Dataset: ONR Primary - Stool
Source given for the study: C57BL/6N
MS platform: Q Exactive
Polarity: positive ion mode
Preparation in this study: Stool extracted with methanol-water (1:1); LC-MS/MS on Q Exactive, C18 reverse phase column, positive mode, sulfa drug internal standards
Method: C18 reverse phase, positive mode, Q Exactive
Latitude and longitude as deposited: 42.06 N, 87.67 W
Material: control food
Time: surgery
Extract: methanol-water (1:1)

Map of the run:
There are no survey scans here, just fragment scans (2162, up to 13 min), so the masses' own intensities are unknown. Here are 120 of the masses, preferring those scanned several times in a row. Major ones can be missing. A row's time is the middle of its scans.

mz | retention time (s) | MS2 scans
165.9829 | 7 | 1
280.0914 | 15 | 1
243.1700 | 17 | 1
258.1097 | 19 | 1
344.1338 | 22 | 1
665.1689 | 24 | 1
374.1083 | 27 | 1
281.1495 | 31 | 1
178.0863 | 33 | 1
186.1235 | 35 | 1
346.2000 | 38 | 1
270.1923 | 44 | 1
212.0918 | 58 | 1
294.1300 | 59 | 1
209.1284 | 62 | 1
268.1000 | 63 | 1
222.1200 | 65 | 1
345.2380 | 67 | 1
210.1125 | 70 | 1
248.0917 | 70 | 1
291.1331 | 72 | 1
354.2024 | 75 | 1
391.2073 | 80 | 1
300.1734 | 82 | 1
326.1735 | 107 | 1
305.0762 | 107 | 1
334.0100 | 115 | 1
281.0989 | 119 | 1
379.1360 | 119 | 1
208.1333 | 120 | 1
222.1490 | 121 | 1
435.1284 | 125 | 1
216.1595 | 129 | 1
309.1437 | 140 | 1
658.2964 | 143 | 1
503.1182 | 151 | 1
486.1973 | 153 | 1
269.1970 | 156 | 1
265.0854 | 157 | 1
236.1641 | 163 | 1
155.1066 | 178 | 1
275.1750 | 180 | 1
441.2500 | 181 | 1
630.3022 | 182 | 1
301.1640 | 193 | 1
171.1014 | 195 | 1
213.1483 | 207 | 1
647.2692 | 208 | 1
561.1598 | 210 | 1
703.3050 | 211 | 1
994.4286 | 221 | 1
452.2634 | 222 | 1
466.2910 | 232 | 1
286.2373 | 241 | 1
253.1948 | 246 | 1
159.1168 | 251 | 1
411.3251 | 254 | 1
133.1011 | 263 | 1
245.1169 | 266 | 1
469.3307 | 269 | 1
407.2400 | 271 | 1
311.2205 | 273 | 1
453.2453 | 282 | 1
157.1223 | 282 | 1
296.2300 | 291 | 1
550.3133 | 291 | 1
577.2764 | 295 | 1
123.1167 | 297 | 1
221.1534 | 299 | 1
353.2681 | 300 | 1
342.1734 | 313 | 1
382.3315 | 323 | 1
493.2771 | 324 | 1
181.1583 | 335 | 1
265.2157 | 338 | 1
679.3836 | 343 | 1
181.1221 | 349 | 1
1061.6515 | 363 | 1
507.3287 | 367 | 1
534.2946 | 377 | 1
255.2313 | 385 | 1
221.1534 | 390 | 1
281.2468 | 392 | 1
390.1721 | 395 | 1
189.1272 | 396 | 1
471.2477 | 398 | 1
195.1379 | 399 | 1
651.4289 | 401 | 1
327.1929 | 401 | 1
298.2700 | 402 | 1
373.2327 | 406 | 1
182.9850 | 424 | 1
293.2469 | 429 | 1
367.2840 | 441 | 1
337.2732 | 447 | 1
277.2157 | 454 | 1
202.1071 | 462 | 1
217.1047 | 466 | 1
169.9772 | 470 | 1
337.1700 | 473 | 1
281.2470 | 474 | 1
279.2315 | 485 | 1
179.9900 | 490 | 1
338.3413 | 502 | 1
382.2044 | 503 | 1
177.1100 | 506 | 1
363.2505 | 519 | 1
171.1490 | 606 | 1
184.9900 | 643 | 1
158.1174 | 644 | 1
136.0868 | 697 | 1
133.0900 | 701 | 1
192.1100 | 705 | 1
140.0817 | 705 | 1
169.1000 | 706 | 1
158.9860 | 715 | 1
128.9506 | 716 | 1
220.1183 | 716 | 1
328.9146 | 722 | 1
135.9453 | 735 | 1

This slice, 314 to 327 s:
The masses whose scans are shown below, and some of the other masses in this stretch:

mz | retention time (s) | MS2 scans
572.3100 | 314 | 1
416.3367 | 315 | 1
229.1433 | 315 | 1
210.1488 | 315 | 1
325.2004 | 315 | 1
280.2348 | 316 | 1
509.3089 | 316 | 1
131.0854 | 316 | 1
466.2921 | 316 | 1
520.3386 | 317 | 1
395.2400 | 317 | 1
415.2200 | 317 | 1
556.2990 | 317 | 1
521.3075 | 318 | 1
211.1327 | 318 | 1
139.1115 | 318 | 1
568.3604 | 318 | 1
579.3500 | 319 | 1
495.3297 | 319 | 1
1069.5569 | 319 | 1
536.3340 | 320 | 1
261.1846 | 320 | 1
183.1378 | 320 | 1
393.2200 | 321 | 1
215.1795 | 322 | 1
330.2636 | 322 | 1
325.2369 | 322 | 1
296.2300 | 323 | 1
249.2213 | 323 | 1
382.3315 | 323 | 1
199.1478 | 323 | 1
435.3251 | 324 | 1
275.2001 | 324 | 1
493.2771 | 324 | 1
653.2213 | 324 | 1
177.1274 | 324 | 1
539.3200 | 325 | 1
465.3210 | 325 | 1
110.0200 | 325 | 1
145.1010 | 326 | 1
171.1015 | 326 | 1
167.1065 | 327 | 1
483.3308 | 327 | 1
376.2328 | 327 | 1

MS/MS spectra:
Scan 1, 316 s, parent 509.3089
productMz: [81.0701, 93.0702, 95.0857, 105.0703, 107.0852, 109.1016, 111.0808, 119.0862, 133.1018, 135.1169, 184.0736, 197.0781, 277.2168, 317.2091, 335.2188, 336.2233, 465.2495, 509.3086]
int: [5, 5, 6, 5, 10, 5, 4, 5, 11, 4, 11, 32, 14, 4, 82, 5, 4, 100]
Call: Fragments with one fitting formula: 109.1016 C8H13+, 107.0852 C8H11+, 105.0703 C8H9+, 95.0857 C7H11+, 93.0702 C7H9+, 81.0701 C6H9+.

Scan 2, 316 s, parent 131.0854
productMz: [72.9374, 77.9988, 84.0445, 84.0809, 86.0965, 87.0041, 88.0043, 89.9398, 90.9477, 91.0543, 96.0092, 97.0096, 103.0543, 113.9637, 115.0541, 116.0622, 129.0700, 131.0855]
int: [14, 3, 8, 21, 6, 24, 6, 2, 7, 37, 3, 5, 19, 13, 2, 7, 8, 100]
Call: Losses from the precursor: C2H4 to 103.0543. Fragments with one fitting formula: 129.0700 C10H9+, 115.0541 C9H7+, 103.0543 C8H7+, 91.0543 C7H7+.

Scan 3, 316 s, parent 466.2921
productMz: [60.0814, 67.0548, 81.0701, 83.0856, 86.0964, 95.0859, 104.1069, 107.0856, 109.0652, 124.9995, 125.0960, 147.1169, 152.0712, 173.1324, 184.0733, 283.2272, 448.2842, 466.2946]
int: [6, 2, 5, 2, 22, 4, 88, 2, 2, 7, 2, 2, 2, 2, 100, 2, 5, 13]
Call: LPC 14:1, C22H44NO7P, [M+H]+; lysophosphatidylcholine by its class-specific fragments.
Fragment ions: 60.0814 C3H10N+; 81.0701 C6H9+; 86.0964 C5H12N+; 104.1069 C5H14NO+; 124.9995 C2H6O4P+; 184.0733 C5H15NO4P+; 466.2946 precursor

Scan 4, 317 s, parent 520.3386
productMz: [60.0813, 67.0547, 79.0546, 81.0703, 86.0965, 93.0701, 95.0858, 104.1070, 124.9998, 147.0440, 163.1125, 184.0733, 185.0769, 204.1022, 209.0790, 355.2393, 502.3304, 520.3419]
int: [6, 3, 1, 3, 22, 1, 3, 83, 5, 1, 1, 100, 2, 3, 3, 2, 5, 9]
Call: Fragments are those of a lysophosphatidylcholine. Mass fits LPC 18:2, C26H50NO7P, as [M+H]+.
Fragment ions: 60.0813 C3H10N+; 86.0965 C5H12N+; 104.1070 C5H14NO+; 124.9998 C2H6O4P+; 184.0733 C5H15NO4P+; 502.3304 C26H49NO6P+ loss of H2O; 520.3419 precursor

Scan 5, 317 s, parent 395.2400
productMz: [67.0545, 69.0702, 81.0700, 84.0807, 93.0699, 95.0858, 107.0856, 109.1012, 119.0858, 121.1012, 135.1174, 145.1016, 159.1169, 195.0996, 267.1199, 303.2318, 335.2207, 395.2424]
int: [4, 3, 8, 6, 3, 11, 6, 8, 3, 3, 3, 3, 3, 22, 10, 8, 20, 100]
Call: Fragments with one fitting formula: 159.1169 C12H15+, 145.1016 C11H13+, 135.1174 C10H15+, 121.1012 C9H13+, 119.0858 C9H11+, 109.1012 C8H13+, 107.0856 C8H11+, 95.0858 C7H11+, 93.0699 C7H9+, 84.0807 C5H10N+, 81.0700 C6H9+, 69.0702 C5H9+, 67.0545 C5H7+.

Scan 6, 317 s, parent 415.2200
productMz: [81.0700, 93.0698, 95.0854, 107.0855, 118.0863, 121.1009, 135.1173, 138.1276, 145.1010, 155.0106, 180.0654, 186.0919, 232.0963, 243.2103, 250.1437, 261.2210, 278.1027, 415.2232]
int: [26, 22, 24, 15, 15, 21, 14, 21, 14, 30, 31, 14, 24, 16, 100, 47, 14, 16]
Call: Fragments with one fitting formula: 145.1010 C11H13+, 138.1276 C9H16N+, 135.1173 C10H15+, 121.1009 C9H13+, 118.0863 C5H12NO2+, 107.0855 C8H11+, 95.0854 C7H11+, 93.0698 C7H9+, 81.0700 C6H9+. Ranked ion formulas (unconfirmed): C21H32N2NaO5+, score 0.12.

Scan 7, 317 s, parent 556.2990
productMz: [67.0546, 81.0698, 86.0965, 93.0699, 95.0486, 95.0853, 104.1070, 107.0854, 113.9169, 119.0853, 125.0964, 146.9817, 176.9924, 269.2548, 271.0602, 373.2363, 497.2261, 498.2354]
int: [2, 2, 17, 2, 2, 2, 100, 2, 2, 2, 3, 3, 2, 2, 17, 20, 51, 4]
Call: Likely formula C26H48NO8P ([M+Na]+, ion C26H48NNaO8P+). Likely class: Glycerophospholipids.
Possible structures for C26H48NO8P [M+Na]+ (probability): CCCCCc1oc(CCCCCCC(=O)OCC(O)COP(=O)([O-])OCC[N+](C)(C)C)c(C)c1C (in silico) (0.12); CCCCCc1oc(CCCCCCC(=O)OC(CO)COP(=O)([O-])OCC[N+](C)(C)C)c(C)c1C (in silico) (0.05); something else (0.83)
Fragment ions: 86.0965 C5H12N+; 104.1070 C5H14NO+; 497.2261 C23H39NaO8P+ loss of C3H9N

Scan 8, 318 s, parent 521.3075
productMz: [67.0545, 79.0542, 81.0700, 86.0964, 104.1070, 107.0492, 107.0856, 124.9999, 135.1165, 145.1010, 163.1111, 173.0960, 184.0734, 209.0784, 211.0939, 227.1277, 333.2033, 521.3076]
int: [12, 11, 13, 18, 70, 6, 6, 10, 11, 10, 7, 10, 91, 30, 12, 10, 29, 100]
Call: Fragments with one fitting formula: 145.1010 C11H13+, 135.1165 C10H15+, 107.0856 C8H11+, 107.0492 C7H7O+, 104.1070 C5H14NO+, 86.0964 C5H12N+, 81.0700 C6H9+, 79.0542 C6H7+, 67.0545 C5H7+.

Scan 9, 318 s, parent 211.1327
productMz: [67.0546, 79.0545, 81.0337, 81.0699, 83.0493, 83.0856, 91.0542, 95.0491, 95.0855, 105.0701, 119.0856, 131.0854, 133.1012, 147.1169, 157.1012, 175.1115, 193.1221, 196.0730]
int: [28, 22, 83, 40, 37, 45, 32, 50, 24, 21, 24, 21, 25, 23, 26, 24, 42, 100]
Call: The ion is C12H19O3+.
Possible structures for C12H18O3 [M+H]+ (probability): 2-furan-octanoic acid, O=C(O)CCCCCCCc1ccco1 (0.47); something else (0.53)
Fragment ions: 67.0546 C5H7+; 79.0545 C6H7+; 81.0337 C5H5O+; 81.0699 C6H9+; 83.0493 C5H7O+; 83.0856 C6H11+; 91.0542 C7H7+; 95.0491 C6H7O+; 95.0855 C7H11+; 105.0701 C8H9+; 119.0856 C9H11+ loss of C3H8O3; 131.0854 C10H11+; 133.1012 C10H13+ loss of C2H6O3; 147.1169 C11H15+ loss of CH2O2 + H2O; 157.1012 C12H13+ loss of 3 H2O; 175.1115 C12H15O+ loss of 2 H2O; 193.1221 C12H17O2+ loss of H2O

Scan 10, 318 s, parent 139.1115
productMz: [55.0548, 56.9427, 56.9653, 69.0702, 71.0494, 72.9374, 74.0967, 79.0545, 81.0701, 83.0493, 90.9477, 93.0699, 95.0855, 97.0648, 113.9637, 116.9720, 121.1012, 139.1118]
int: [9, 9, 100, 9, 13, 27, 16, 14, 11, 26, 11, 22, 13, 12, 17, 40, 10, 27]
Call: Likely formula C9H14O ([M+H]+, ion C9H15O+). Much of the strong signal is not assigned to this ion.

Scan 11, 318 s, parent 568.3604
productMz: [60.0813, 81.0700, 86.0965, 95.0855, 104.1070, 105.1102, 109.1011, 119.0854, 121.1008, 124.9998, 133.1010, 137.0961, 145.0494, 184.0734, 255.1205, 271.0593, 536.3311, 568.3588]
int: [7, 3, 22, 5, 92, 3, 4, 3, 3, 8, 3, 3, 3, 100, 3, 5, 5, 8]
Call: Likely formula C27H54NO9P ([M+H]+, ion C27H55NO9P+). Likely class: Glycerophospholipids.
Possible structures for C27H54NO9P [M+H]+ (probability): COC(=O)CCCCCCCCCCCCCCCCC(=O)OCC(O)COP(=O)([O-])OCC[N+](C)(C)C (in silico) (0.14); something else (0.86)
Fragment ions: 60.0813 C3H10N+; 86.0965 C5H12N+; 95.0855 C7H11+; 104.1070 C5H14NO+; 109.1011 C8H13+; 124.9998 C2H6O4P+; 184.0734 C5H15NO4P+; 568.3588 precursor

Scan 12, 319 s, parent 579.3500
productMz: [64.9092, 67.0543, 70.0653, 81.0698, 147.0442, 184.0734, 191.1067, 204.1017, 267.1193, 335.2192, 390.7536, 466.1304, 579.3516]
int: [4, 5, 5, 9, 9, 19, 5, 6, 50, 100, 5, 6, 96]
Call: Fragments with one fitting formula: 81.0698 C6H9+, 70.0653 C4H8N+, 67.0543 C5H7+.

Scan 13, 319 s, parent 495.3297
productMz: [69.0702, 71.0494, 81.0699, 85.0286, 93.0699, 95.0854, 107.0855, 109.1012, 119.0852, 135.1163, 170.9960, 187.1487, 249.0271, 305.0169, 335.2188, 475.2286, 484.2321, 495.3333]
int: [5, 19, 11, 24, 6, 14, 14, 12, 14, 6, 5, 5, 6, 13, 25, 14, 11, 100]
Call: Fragments with one fitting formula: 135.1163 C10H15+, 119.0852 C9H11+, 109.1012 C8H13+, 107.0855 C8H11+, 95.0854 C7H11+, 93.0699 C7H9+, 85.0286 C4H5O2+, 81.0699 C6H9+, 71.0494 C4H7O+, 69.0702 C5H9+.

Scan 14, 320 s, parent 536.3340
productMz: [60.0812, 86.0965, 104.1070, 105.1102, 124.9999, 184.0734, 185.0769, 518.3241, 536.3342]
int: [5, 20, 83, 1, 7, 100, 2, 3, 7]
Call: A weak lead: LPC 18:2;O, C26H50NO8P, [M+H]+.
Fragment ions: 60.0812 C3H10N+; 86.0965 C5H12N+; 104.1070 C5H14NO+; 124.9999 C2H6O4P+; 184.0734 C5H15NO4P+; 536.3342 precursor

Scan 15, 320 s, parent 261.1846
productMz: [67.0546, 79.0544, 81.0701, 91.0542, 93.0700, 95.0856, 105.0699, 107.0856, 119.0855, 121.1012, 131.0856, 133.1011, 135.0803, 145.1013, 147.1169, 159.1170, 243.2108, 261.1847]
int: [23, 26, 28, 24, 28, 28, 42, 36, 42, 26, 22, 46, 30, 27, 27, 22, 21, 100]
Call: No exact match. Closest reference: FA 18:4;O ([M+H-H2O]+ 275.2006), shifted by -14.0157 (-CH2). (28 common, 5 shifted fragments) Ion formula C17H25O2+. The scaffold is a hypothesis.
Fragment ions: 67.0546 C5H7+; 79.0544 C6H7+; 81.0701 C6H9+; 91.0542 C7H7+; 93.0700 C7H9+; 95.0856 C7H11+; 105.0699 C8H9+; 107.0856 C8H11+; 119.0855 C9H11+; 121.1012 C9H13+; 131.0856 C10H11+; 133.1011 C10H13+; 135.0803 C9H11O+; 145.1013 C11H13+; 147.1169 C11H15+; 159.1170 C12H15+; 261.1847 precursor

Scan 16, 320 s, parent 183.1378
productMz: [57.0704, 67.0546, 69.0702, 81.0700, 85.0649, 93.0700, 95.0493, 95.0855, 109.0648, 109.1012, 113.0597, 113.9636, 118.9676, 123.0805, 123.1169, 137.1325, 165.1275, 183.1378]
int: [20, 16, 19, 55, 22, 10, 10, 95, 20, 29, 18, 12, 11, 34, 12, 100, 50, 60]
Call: Likely formula C11H18O2 ([M+H]+, ion C11H19O2+).
Fragment ions: 57.0704 C4H9+; 67.0546 C5H7+; 69.0702 C5H9+; 81.0700 C6H9+; 85.0649 C5H9O+ loss of C6H10O; 93.0700 C7H9+ loss of C4H10O2; 95.0493 C6H7O+ loss of C5H12O; 95.0855 C7H11+ loss of C4H8O2; 109.0648 C7H9O+ loss of C4H10O; 109.1012 C8H13+ loss of C3H6O2; 113.0597 C6H9O2+ loss of C5H10; 123.0805 C8H11O+ loss of C3H8O; 123.1169 C9H15+ loss of C2H4O2; 137.1325 C10H17+ loss of CH2O2; 165.1275 C11H17O+ loss of H2O; 183.1378 precursor

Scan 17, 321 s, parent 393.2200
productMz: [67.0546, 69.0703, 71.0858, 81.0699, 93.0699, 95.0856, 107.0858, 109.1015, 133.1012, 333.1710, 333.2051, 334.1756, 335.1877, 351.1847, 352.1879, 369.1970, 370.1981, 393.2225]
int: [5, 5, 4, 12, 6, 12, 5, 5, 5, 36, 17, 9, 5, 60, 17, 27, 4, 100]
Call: Fragments with one fitting formula: 133.1012 C10H13+, 109.1015 C8H13+, 107.0858 C8H11+, 95.0856 C7H11+, 93.0699 C7H9+, 81.0699 C6H9+, 71.0858 C5H11+, 69.0703 C5H9+, 67.0546 C5H7+.

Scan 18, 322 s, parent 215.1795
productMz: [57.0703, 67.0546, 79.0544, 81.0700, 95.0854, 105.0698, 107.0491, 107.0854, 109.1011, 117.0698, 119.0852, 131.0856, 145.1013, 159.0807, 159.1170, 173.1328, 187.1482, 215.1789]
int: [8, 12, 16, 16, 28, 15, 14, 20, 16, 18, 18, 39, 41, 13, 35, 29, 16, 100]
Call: The ion is C16H23+.
Fragment ions: 57.0703 C4H9+; 67.0546 C5H7+; 79.0544 C6H7+; 81.0700 C6H9+; 95.0854 C7H11+; 105.0698 C8H9+; 107.0854 C8H11+; 109.1011 C8H13+; 117.0698 C9H9+ loss of C7H14; 119.0852 C9H11+ loss of C7H12; 131.0856 C10H11+ loss of C6H12; 145.1013 C11H13+ loss of C5H10; 159.1170 C12H15+ loss of C4H8; 173.1328 C13H17+ loss of C3H6; 187.1482 C14H19+ loss of C2H4; 215.1789 precursor

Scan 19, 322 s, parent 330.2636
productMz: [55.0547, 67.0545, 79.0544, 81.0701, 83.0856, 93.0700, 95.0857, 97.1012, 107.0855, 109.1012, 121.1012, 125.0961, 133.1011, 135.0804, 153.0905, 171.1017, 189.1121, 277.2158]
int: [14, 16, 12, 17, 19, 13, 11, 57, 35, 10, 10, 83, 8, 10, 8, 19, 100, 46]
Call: The ion is C18H36NO4+. Likely class: Fatty Acyls.
Fragment ions: 55.0547 C4H7+; 67.0545 C5H7+; 79.0544 C6H7+; 81.0701 C6H9+; 83.0856 C6H11+; 93.0700 C7H9+; 95.0857 C7H11+; 97.1012 C7H13+; 107.0855 C8H11+; 109.1012 C8H13+; 121.1012 C9H13+; 125.0961 C8H13O+; 133.1011 C10H13+; 135.0804 C9H11O+; 153.0905 C9H13O2+; 171.1017 C9H15O3+; 189.1121 C9H17O4+; 277.2158 C18H29O2+ loss of 2 H2O + NH3

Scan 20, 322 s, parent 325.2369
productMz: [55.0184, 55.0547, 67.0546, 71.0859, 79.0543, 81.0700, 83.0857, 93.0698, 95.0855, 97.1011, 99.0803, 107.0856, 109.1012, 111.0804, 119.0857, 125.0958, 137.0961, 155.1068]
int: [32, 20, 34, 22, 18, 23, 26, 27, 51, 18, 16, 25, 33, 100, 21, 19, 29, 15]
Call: A weak lead: FA 18:3;O2 methyl ester, C19H32O4, [M+H]+.
Fragment ions: 55.0184 C3H3O+; 55.0547 C4H7+; 67.0546 C5H7+; 71.0859 C5H11+; 79.0543 C6H7+; 81.0700 C6H9+; 83.0857 C6H11+; 93.0698 C7H9+; 95.0855 C7H11+; 97.1011 C7H13+; 99.0803 C6H11O+; 107.0856 C8H11+; 109.1012 C8H13+; 111.0804 C7H11O+; 119.0857 C9H11+; 125.0958 C8H13O+; 137.0961 C9H13O+; 155.1068 C9H15O2+

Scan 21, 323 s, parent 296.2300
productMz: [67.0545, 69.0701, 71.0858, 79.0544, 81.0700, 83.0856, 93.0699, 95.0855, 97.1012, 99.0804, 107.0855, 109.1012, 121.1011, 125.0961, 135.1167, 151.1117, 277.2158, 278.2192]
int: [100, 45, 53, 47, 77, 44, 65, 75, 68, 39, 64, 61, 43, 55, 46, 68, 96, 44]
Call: A weak lead: FA 18:3;O, C18H30O3, [M+H]+. What was isolated is the M+1 isotope of that ion.

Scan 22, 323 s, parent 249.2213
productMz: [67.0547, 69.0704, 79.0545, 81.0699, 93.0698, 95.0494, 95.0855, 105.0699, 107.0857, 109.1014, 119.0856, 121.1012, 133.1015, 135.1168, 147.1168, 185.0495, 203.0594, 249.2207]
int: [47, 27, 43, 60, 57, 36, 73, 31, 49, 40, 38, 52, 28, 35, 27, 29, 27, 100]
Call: The ion is C17H29O+.
Fragment ions: 67.0547 C5H7+; 69.0704 C5H9+; 79.0545 C6H7+; 81.0699 C6H9+; 93.0698 C7H9+; 95.0494 C6H7O+; 95.0855 C7H11+; 105.0699 C8H9+; 107.0857 C8H11+; 109.1014 C8H13+; 119.0856 C9H11+; 121.1012 C9H13+; 133.1015 C10H13+; 135.1168 C10H15+; 147.1168 C11H15+; 249.2207 precursor

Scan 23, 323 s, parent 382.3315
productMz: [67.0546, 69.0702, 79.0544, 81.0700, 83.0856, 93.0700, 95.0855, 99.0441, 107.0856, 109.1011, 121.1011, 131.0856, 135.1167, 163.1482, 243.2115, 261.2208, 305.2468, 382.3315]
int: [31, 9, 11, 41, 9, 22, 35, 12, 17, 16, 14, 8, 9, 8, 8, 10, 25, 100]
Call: The ion is C23H44NO3+.
Fragment ions: 67.0546 C5H7+; 69.0702 C5H9+; 79.0544 C6H7+; 81.0700 C6H9+; 83.0856 C6H11+; 93.0700 C7H9+; 95.0855 C7H11+; 99.0441 C5H7O2+; 107.0856 C8H11+; 109.1011 C8H13+; 121.1011 C9H13+; 131.0856 C10H11+; 135.1167 C10H15+; 163.1482 C12H19+; 305.2468 C20H33O2+; 382.3315 precursor

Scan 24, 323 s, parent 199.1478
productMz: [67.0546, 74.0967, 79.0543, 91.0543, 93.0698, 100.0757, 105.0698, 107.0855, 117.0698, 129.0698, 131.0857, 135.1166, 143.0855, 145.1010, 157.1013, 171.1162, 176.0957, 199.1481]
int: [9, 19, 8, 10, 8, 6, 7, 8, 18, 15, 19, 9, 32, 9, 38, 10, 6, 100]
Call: The ion is C15H19+.
Fragment ions: 67.0546 C5H7+; 79.0543 C6H7+; 91.0543 C7H7+; 93.0698 C7H9+; 105.0698 C8H9+ loss of C7H10; 107.0855 C8H11+ loss of C7H8; 117.0698 C9H9+ loss of C6H10; 129.0698 C10H9+ loss of C5H10; 131.0857 C10H11+ loss of C5H8; 135.1166 C10H15+ loss of C5H4; 143.0855 C11H11+ loss of C4H8; 145.1010 C11H13+ loss of C4H6; 157.1013 C12H13+ loss of C3H6; 171.1162 C13H15+ loss of C2H4; 199.1481 precursor

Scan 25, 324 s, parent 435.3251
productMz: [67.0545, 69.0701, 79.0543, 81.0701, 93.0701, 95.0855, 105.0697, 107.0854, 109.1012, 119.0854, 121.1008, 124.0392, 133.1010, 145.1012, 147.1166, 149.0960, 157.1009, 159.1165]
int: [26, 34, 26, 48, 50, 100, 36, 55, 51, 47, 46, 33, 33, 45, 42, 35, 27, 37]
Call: The ion is C30H43O2+. Likely class: Prenol lipids.
Fragment ions: 67.0545 C5H7+; 69.0701 C5H9+; 79.0543 C6H7+; 81.0701 C6H9+; 93.0701 C7H9+; 95.0855 C7H11+; 105.0697 C8H9+; 107.0854 C8H11+; 109.1012 C8H13+; 119.0854 C9H11+; 121.1008 C9H13+; 133.1010 C10H13+; 145.1012 C11H13+; 147.1166 C11H15+; 149.0960 C10H13O+; 157.1009 C12H13+; 159.1165 C12H15+

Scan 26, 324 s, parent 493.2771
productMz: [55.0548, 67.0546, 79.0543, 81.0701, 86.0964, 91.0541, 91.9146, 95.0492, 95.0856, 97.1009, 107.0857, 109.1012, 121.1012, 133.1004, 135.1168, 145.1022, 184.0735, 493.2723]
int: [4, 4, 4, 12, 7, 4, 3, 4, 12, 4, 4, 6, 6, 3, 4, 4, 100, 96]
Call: Fragments with one fitting formula: 121.1012 C9H13+, 109.1012 C8H13+, 95.0856 C7H11+, 86.0964 C5H12N+, 81.0701 C6H9+.

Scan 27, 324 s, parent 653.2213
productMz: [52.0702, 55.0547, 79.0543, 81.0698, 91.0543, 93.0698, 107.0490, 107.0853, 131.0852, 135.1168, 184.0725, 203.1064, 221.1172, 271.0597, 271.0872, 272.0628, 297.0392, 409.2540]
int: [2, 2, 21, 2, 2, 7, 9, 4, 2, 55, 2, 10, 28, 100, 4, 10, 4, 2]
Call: Ranked ion formulas (unconfirmed): C34H37O13+, score 0.69. The first would be C34H36O13 as [M+H]+. If C34H37O13+: assigned product ions: 271.0597 C15H11O5+, 221.1172 C13H17O3+, 203.1064 C13H15O2+, 135.1168 C10H15+, 107.0490 C7H7O+, 93.0698 C7H9+, 79.0543 C6H7+.

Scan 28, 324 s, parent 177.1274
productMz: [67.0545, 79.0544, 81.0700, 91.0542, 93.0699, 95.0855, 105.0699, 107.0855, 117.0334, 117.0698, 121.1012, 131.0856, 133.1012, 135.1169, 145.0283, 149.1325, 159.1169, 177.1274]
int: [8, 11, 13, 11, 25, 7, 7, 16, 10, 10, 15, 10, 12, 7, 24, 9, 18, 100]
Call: The ion is C12H17O+.
Fragment ions: 67.0545 C5H7+; 79.0544 C6H7+ loss of C6H10O; 81.0700 C6H9+ loss of C6H8O; 91.0542 C7H7+ loss of C5H10O; 93.0699 C7H9+ loss of C5H8O; 95.0855 C7H11+ loss of C5H6O; 105.0699 C8H9+ loss of C4H8O; 107.0855 C8H11+ loss of C4H6O; 117.0698 C9H9+ loss of C3H8O; 121.1012 C9H13+ loss of C3H4O; 131.0856 C10H11+ loss of C2H6O; 133.1012 C10H13+ loss of C2H4O; 135.1169 C10H15+ loss of C2H2O; 149.1325 C11H17+ loss of CO; 159.1169 C12H15+ loss of H2O; 177.1274 precursor

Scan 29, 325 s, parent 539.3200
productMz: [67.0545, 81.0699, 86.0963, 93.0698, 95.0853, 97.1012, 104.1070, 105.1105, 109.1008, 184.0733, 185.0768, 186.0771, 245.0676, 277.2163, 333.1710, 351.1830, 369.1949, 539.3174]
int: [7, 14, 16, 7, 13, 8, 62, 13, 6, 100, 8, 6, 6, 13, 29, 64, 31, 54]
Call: Fragments with one fitting formula: 109.1008 C8H13+, 104.1070 C5H14NO+, 97.1012 C7H13+, 95.0853 C7H11+, 93.0698 C7H9+, 86.0963 C5H12N+, 81.0699 C6H9+, 67.0545 C5H7+.

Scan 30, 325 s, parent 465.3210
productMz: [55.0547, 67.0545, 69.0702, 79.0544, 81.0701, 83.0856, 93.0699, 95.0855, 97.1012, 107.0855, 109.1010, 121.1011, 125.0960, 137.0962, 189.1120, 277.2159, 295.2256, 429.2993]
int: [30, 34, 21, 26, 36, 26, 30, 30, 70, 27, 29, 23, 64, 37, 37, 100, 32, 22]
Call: Best ion formula, uncertain: C27H45O6+.
Fragment ions: 55.0547 C4H7+; 67.0545 C5H7+; 69.0702 C5H9+; 79.0544 C6H7+; 81.0701 C6H9+; 83.0856 C6H11+; 93.0699 C7H9+; 95.0855 C7H11+; 97.1012 C7H13+; 107.0855 C8H11+; 109.1010 C8H13+; 121.1011 C9H13+; 125.0960 C8H13O+; 137.0962 C9H13O+; 189.1120 C9H17O4+; 277.2159 C18H29O2+; 295.2256 C18H31O3+; 429.2993 C27H41O4+ loss of 2 H2O

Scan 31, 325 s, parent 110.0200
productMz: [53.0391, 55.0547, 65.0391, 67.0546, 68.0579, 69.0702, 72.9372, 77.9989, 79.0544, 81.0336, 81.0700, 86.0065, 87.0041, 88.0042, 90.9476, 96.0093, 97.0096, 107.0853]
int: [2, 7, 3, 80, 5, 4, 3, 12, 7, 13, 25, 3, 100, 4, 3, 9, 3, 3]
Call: Unknown.

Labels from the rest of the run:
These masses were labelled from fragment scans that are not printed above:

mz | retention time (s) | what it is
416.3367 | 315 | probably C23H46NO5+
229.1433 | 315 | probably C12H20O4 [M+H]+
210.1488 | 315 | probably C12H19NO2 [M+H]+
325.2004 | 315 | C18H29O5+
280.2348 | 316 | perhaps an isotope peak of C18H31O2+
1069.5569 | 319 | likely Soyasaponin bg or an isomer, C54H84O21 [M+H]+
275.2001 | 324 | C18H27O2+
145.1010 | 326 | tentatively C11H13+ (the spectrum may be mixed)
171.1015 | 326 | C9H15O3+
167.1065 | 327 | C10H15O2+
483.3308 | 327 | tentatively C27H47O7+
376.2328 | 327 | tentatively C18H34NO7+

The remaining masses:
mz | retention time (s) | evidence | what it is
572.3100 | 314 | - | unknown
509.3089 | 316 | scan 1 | unknown
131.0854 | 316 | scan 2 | unknown
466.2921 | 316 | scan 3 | LPC 14:1, C22H44NO7P [M+H]+
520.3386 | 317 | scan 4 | LPC 18:2, C26H50NO7P [M+H]+
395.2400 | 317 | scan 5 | unknown
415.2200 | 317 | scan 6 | unknown
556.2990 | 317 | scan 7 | probably C26H48NO8P [M+Na]+
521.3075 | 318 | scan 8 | unknown
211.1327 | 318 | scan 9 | C12H19O3+
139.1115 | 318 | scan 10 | probably C9H14O [M+H]+ (the spectrum may be mixed)
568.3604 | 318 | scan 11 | probably C27H54NO9P [M+H]+
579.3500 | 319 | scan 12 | unknown
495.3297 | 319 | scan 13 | unknown
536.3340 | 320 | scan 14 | tentatively LPC 18:2;O, C26H50NO8P [M+H]+
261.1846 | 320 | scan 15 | C17H25O2+
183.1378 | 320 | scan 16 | probably C11H18O2 [M+H]+
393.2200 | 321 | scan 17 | unknown
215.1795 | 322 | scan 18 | C16H23+
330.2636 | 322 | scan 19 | C18H36NO4+
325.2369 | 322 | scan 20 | tentatively FA 18:3;O2 methyl ester, C19H32O4 [M+H]+
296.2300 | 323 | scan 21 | perhaps an isotope peak of C18H31O3+
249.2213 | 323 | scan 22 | C17H29O+
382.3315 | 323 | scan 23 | C23H44NO3+
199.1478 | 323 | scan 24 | C15H19+
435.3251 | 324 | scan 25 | C30H43O2+
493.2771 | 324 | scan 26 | unknown
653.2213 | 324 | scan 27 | unknown
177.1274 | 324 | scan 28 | C12H17O+
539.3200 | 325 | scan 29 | unknown
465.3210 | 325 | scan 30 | tentatively C27H45O6+
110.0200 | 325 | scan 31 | unknown